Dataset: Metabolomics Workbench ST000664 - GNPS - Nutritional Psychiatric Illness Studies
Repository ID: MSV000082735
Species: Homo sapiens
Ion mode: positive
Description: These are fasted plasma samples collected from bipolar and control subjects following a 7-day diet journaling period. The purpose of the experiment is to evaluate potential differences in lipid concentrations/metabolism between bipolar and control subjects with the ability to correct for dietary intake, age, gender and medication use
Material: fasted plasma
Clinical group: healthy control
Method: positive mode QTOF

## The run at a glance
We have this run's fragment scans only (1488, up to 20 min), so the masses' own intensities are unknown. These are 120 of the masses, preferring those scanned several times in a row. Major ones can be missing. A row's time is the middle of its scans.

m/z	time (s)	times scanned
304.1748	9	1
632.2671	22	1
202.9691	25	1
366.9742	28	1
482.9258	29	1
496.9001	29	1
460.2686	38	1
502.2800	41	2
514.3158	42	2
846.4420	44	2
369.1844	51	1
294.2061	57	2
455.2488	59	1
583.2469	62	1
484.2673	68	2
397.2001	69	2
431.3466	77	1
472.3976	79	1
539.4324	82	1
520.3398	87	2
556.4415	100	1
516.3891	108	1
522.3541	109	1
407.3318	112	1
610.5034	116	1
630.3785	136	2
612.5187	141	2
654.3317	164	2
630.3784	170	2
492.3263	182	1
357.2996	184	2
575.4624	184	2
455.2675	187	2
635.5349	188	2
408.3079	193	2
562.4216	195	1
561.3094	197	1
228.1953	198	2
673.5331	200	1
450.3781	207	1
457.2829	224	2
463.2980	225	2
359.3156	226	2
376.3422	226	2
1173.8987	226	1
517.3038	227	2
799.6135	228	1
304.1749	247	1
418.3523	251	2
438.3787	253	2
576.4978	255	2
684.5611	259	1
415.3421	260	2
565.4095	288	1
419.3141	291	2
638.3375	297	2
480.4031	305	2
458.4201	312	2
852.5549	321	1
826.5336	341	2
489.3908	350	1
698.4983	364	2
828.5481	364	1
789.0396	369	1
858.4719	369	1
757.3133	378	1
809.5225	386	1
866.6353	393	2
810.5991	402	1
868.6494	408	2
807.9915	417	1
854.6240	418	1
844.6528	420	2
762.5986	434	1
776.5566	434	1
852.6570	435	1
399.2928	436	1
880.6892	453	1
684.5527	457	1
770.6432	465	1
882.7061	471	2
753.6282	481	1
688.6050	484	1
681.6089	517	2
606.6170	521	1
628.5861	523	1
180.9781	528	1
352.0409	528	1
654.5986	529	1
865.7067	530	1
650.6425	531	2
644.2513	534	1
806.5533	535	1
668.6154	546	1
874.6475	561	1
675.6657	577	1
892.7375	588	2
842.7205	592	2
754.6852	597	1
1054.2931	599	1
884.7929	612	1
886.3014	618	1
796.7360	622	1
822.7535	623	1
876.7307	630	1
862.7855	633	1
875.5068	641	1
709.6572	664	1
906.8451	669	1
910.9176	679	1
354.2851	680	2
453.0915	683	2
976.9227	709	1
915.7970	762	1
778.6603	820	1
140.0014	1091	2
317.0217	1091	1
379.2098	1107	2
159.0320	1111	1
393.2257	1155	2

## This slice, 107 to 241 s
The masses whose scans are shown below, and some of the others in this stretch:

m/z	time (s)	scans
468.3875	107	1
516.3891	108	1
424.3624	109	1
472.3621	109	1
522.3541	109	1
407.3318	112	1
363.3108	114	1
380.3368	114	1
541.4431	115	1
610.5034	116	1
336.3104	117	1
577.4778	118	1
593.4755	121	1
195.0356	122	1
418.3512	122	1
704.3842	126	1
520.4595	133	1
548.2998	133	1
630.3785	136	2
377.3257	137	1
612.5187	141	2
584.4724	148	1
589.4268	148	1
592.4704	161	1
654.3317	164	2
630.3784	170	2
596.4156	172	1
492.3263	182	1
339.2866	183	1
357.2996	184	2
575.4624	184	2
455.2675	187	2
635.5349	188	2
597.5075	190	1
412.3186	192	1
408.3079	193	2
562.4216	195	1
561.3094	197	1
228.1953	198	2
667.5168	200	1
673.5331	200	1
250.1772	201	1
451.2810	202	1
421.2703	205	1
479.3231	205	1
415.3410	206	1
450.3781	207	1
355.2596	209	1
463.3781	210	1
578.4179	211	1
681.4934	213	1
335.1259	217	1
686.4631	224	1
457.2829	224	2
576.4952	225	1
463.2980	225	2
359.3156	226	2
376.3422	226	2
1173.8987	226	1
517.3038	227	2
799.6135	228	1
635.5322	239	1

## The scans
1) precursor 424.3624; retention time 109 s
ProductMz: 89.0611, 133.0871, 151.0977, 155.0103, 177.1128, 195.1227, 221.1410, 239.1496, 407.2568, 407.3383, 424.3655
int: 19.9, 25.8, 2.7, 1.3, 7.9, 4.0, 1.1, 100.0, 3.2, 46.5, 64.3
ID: Likely Laureth-5, CCCCCCCCCCCCOCCOCCOCCOCCOCCO or a close isomer (C22H46O6, [M+NH4]+).
Annotated peaks: 424.3655: C22H50NO6+ precursor | 407.3383: C22H47O6+ loss of NH3 | 239.1496: C10H23O6+ loss of C12H27N

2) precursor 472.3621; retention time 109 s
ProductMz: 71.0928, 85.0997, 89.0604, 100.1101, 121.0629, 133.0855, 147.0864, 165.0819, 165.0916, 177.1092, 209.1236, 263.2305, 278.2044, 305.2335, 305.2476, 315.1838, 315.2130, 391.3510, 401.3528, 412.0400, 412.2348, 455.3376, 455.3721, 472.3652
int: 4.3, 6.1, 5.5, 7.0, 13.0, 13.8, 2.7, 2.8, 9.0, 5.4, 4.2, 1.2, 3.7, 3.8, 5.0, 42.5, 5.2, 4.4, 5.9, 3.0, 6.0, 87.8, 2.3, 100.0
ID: Tentative composition C26H50NO6+. This spectrum alone may not be enough to confirm it.
Annotated peaks: 472.3652: C26H50NO6+ precursor | 455.3376: C26H47O6+ loss of NH3 | 305.2335: C16H33O5+ loss of C10H17NO | 165.0916: C10H13O2+

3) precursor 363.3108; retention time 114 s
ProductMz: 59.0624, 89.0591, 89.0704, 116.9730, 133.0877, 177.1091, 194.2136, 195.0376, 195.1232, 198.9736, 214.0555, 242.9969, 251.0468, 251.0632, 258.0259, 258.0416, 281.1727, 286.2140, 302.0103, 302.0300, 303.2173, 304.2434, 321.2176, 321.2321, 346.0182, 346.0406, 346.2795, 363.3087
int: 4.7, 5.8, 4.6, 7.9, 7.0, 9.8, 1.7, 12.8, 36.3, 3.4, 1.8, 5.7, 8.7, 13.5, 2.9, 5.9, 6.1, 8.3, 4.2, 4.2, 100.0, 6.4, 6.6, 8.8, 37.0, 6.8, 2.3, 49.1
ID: Tentative composition C20H43O5+. A better scan would help confirm this. Some main peaks are unassigned, so the spectrum may be mixed.

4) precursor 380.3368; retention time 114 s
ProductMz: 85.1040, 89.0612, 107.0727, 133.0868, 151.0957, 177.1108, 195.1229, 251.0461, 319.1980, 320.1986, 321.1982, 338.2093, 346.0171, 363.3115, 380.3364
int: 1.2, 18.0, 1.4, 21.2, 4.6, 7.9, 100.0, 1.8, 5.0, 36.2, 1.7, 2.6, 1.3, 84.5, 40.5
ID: Likely 3,6,9,12-Tetraoxatetracosan-1-ol, CCCCCCCCCCCCOCCOCCOCCOCCO or a close isomer (C20H42O5, [M+NH4]+). Class: Organooxygen compounds.
Annotated peaks: 380.3364: C20H46NO5+ precursor | 363.3115: C20H43O5+ loss of NH3 | 195.1229: C8H19O5+ loss of C12H27N

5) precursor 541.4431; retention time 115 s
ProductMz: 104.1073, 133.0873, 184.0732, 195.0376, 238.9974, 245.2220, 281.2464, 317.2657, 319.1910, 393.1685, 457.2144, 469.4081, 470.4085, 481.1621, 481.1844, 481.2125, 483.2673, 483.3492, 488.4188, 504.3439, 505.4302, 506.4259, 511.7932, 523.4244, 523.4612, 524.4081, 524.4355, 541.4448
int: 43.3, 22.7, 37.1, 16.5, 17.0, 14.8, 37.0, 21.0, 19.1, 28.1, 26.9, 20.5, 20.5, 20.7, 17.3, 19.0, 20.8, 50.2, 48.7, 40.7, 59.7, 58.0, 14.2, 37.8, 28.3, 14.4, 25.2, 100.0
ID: Low-mass fragments fit 133.0873 C6H13O3+, 104.1073 C5H14NO+. Possible markers: 133.0873 (polyethylene glycol unit), 104.1073 (choline). Formula: undetermined. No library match.

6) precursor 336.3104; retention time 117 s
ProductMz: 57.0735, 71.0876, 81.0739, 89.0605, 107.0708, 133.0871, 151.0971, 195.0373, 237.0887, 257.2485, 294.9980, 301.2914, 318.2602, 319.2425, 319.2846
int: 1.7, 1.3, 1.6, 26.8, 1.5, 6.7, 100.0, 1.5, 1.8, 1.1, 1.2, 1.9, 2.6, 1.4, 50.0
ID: Tentatively Triethylene Glycol Monododecyl Ether, CCCCCCCCCCCCOCCOCCOCCO or a related isomer (C18H38O4, [M+NH4]+). Class: Organooxygen compounds.
Annotated peaks: 319.2846: C18H39O4+ loss of NH3 | 151.0971: C6H15O4+ loss of C12H27N

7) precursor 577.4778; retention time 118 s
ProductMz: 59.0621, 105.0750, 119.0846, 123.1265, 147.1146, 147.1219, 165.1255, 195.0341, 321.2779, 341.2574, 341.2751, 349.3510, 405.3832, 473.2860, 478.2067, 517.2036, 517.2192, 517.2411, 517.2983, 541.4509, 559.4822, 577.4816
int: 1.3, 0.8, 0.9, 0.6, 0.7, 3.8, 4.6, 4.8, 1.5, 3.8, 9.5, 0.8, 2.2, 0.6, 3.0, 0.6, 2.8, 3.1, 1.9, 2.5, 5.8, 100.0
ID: Tentative composition C36H65O5+. A better scan would help confirm this.

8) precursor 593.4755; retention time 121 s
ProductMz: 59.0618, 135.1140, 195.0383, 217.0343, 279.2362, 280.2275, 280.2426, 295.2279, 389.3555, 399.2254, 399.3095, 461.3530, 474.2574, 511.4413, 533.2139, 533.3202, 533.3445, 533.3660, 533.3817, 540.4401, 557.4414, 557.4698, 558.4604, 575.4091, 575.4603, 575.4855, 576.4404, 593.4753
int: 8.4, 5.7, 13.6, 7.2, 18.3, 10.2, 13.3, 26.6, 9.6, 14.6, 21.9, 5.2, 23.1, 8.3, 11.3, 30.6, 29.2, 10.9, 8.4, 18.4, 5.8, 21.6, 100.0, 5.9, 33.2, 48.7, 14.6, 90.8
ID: Ion formula C36H65O6+; adduct and structure open. A better scan would help confirm this.

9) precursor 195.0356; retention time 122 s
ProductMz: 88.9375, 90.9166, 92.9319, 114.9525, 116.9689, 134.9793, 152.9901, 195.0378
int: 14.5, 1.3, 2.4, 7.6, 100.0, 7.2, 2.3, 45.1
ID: Reads as inorganic or metal-containing ion.

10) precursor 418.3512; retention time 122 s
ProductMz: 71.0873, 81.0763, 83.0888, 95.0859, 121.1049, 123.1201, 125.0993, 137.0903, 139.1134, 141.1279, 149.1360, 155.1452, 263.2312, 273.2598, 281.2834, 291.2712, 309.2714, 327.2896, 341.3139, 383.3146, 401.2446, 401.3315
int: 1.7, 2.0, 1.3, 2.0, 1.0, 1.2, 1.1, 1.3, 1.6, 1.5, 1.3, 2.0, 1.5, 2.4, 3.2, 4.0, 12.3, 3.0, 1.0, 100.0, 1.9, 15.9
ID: Mass differences fit H2O + NH3 to 383.3146. Formula candidates: C23H48NO5+ 0.46. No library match.

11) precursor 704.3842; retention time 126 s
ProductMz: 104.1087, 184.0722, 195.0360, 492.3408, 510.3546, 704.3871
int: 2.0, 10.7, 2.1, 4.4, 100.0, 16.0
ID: Level 4: C44H50FN3O4 | [M+H]+.
Annotated peaks: 704.3871: C44H51FN3O4+ precursor | 510.3546: C36H45FN+ loss of C8H6N2O4

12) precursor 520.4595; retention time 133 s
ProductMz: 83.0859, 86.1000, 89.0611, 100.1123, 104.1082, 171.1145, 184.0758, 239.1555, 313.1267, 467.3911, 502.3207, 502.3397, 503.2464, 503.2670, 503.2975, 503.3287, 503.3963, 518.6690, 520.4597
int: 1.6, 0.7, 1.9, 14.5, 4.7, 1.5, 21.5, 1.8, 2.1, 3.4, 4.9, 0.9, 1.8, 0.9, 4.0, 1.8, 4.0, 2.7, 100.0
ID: Low-mass fragments fit 104.1082 C5H14NO+, 100.1123 C6H14N+, 83.0859 C6H11+. Possible markers: 104.1082 (choline). Formula: undetermined. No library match.

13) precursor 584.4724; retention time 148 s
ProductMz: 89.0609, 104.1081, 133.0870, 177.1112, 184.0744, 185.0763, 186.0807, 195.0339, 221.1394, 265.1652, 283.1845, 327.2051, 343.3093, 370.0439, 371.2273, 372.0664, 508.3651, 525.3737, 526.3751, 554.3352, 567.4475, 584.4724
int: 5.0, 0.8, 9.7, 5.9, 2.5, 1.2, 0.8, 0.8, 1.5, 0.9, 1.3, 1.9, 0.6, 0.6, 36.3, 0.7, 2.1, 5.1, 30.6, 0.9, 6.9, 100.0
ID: Tentatively CCCCCCCCCCCCCCOCCOCCOCCOCCOCCOCCOCCOCCO or a related isomer (C30H62O9, [M+NH4]+). Class: Organooxygen compounds. A better scan would help confirm this.
Annotated peaks: 584.4724: C30H66NO9+ precursor | 567.4475: C30H63O9+ loss of NH3 | 371.2273: C16H35O9+ | 221.1394: C10H21O5+ | 133.0870: C6H13O3+ | 89.0609: C4H9O2+

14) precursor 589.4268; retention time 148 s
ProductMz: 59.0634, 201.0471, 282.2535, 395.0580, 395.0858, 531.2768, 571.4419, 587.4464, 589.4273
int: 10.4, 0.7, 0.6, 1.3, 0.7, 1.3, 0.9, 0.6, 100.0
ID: Elutes with scan 13, and the two masses fit one molecule, C30H62O9, as [M+NH4]+ there and [M+Na]+ here. So this ion is probably C30H62NaO9+.

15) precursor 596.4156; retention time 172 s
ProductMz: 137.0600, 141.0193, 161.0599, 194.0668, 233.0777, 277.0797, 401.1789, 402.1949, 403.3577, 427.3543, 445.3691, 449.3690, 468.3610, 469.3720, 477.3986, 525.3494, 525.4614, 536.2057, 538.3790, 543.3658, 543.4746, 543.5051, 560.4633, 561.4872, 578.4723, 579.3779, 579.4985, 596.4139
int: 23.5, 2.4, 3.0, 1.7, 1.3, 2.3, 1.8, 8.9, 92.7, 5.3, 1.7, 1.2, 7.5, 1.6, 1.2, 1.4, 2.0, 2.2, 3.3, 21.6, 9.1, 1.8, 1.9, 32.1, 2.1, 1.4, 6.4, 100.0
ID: Likely formula C33H54O8 ([M+NH4]+, ion C33H58NO8+).
Annotated peaks: 596.4139: C33H58NO8+ precursor | 403.3577: C27H47O2+ loss of C6H11NO6 | 137.0600: C8H9O2+

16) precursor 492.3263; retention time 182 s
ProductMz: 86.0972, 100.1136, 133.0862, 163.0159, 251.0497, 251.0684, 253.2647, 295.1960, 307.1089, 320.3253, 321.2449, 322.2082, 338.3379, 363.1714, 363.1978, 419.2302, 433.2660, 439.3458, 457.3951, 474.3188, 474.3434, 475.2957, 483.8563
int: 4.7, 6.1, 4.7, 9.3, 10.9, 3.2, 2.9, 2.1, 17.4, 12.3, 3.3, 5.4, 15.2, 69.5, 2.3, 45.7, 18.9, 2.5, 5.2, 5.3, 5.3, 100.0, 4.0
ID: Likely formula C28H43O4P ([M+NH4]+, ion C28H47NO4P+). Class: Organic phosphoric acids and derivatives.
Ranked candidates for C28H43O4P [M+NH4]+: bis(2,4-ditert-butylphenyl) hydrogen phosphate, CC(C)(C)c1ccc(OP(=O)(O)Oc2ccc(C(C)(C)C)cc2C(C)(C)C)c(C(C)(C)C)c1 41% | something else 59%
Annotated peaks: 475.2957: C28H44O4P+ loss of NH3 | 363.1714: C20H28O4P+ loss of C8H19N | 307.1089: C16H20O4P+ loss of C12H27N | 163.0159: C5H8O4P+

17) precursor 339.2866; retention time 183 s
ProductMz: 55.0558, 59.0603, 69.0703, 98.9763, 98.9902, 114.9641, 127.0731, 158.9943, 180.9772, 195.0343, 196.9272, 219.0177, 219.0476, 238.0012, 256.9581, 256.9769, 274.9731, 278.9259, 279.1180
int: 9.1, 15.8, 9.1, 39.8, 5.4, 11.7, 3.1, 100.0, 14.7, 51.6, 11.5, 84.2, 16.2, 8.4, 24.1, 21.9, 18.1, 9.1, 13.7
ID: Tentative composition C21H39O3+. A better scan would help confirm this.

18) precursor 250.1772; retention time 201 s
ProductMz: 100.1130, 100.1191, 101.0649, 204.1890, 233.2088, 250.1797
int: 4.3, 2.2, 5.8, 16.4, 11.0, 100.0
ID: Ion formula C13H25NNaO2+; adduct and structure open. This ion alone may not settle the call.

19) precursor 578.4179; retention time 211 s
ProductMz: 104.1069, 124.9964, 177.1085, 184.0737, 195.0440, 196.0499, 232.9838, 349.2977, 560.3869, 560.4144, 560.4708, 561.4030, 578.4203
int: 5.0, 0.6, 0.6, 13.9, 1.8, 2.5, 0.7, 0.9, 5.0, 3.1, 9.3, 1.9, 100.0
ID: Fragments are those of a lysophosphatidylcholine. Mass fits LPC 22:1, C30H60NO7P, as [M+H]+. Double-bond position and branching are not determined.
Annotated peaks: 578.4203: C30H61NO7P+ precursor | 184.0737: C5H15NO4P+ | 104.1069: C5H14NO+

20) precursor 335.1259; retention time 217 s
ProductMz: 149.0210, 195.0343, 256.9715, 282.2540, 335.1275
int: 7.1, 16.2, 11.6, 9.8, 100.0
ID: Ion formula C19H20NaO4+; adduct and structure open. This ion alone may not settle the call.

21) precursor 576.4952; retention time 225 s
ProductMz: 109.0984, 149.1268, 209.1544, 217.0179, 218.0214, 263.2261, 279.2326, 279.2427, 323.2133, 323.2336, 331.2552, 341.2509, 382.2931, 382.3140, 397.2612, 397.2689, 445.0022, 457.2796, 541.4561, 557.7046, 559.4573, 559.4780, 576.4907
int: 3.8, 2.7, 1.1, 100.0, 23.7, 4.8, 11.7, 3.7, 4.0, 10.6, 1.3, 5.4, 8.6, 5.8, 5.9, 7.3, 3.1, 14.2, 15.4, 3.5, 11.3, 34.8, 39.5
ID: Tentative composition C36H66NO4+. A better scan would help confirm this.

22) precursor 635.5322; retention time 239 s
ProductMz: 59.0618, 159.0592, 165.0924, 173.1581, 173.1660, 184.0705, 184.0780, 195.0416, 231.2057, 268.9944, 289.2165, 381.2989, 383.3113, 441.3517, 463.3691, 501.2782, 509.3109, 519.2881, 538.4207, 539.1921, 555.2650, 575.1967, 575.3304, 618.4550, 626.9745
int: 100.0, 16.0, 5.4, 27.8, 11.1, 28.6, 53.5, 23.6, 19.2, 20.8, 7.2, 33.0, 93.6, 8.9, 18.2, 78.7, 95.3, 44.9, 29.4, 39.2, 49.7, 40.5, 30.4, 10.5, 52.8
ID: Low-mass fragments fit 173.1660 C9H21N2O+, 165.0924 C10H13O2+. Formula: undetermined. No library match.

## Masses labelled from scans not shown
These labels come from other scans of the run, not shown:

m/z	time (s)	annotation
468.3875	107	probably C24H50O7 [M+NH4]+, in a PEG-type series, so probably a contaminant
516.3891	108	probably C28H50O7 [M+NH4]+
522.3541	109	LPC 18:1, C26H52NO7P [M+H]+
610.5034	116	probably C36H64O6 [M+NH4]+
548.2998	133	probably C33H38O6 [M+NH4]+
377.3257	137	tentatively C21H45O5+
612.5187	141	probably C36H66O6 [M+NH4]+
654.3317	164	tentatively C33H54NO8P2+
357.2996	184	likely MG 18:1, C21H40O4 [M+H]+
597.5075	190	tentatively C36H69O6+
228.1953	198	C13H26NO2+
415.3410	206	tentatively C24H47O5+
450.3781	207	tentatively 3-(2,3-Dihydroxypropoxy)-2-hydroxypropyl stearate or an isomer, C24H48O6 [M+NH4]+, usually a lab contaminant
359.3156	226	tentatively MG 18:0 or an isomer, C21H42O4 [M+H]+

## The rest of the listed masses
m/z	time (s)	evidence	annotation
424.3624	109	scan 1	likely Laureth-5 or an isomer, C22H46O6 [M+NH4]+, usually a lab contaminant
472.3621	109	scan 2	tentatively C26H50NO6+
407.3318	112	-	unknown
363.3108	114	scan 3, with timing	probably [M+H]+ of the molecule that gives 380.3368 (likely 3,6,9,12-Tetraoxatetracosan-1-ol or an isomer), usually a lab contaminant
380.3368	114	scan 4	likely 3,6,9,12-Tetraoxatetracosan-1-ol or an isomer, C20H42O5 [M+NH4]+, usually a lab contaminant
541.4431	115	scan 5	unknown
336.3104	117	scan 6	tentatively Triethylene Glycol Monododecyl Ether or an isomer, C18H38O4 [M+NH4]+, usually a lab contaminant
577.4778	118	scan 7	tentatively C36H65O5+
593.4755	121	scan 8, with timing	probably [M+H]+ of the molecule that gives 610.5034 (C36H64O6)
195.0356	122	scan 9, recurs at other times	probably an inorganic or metal-containing ion (perhaps background, or a peak's tail)
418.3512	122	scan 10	unknown
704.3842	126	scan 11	probably C44H50FN3O4 [M+H]+
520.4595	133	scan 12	unknown
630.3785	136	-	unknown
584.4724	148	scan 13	tentatively CCCCCCCCCCCCCCOCCOCCOCCOCCOCCOCCOCCOCCO or an isomer, C30H62O9 [M+NH4]+, usually a lab contaminant
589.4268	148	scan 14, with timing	probably [M+Na]+ of the molecule that gives 584.4724 (tentatively CCCCCCCCCCCCCCOCCOCCOCCOCCOCCOCCOCCOCCO or an isomer), usually a lab contaminant
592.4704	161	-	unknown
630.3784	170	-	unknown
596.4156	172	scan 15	probably C33H54O8 [M+NH4]+
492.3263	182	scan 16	probably C28H43O4P [M+NH4]+
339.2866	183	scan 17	tentatively C21H39O3+
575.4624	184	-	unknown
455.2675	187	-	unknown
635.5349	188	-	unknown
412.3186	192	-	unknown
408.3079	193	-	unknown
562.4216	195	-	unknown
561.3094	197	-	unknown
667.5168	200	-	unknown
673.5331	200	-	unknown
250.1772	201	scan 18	probably C13H25NNaO2+
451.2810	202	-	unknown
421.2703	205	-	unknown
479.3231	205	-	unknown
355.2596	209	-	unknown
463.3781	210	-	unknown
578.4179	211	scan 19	LPC 22:1, C30H60NO7P [M+H]+
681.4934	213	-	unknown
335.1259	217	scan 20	probably C19H20NaO4+
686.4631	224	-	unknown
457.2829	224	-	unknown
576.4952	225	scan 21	tentatively C36H66NO4+
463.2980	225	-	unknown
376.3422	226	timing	probably [M+NH4]+ of the molecule that gives 359.3156 (tentatively MG 18:0 or an isomer)
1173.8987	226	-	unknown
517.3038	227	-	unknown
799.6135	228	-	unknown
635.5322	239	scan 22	unknown

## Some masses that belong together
- At 114 s, 2 masses probably come from one molecule, likely 3,6,9,12-Tetraoxatetracosan-1-ol or an isomer (C20H42O5), usually a lab contaminant: 380.3368 [M+NH4]+ and 363.3108 [M+H]+.
- At 116 s, 2 masses probably come from one molecule, C36H64O6: 610.5034 [M+NH4]+ and 593.4755 [M+H]+.
- At 148 s, 2 masses probably come from one molecule, tentatively CCCCCCCCCCCCCCOCCOCCOCCOCCOCCOCCOCCOCCO or an isomer (C30H62O9), usually a lab contaminant: 584.4724 [M+NH4]+ and 589.4268 [M+Na]+.
- At 226 s, 2 masses probably come from one molecule, tentatively MG 18:0 or an isomer (C21H42O4): 359.3156 [M+H]+ and 376.3422 [M+NH4]+.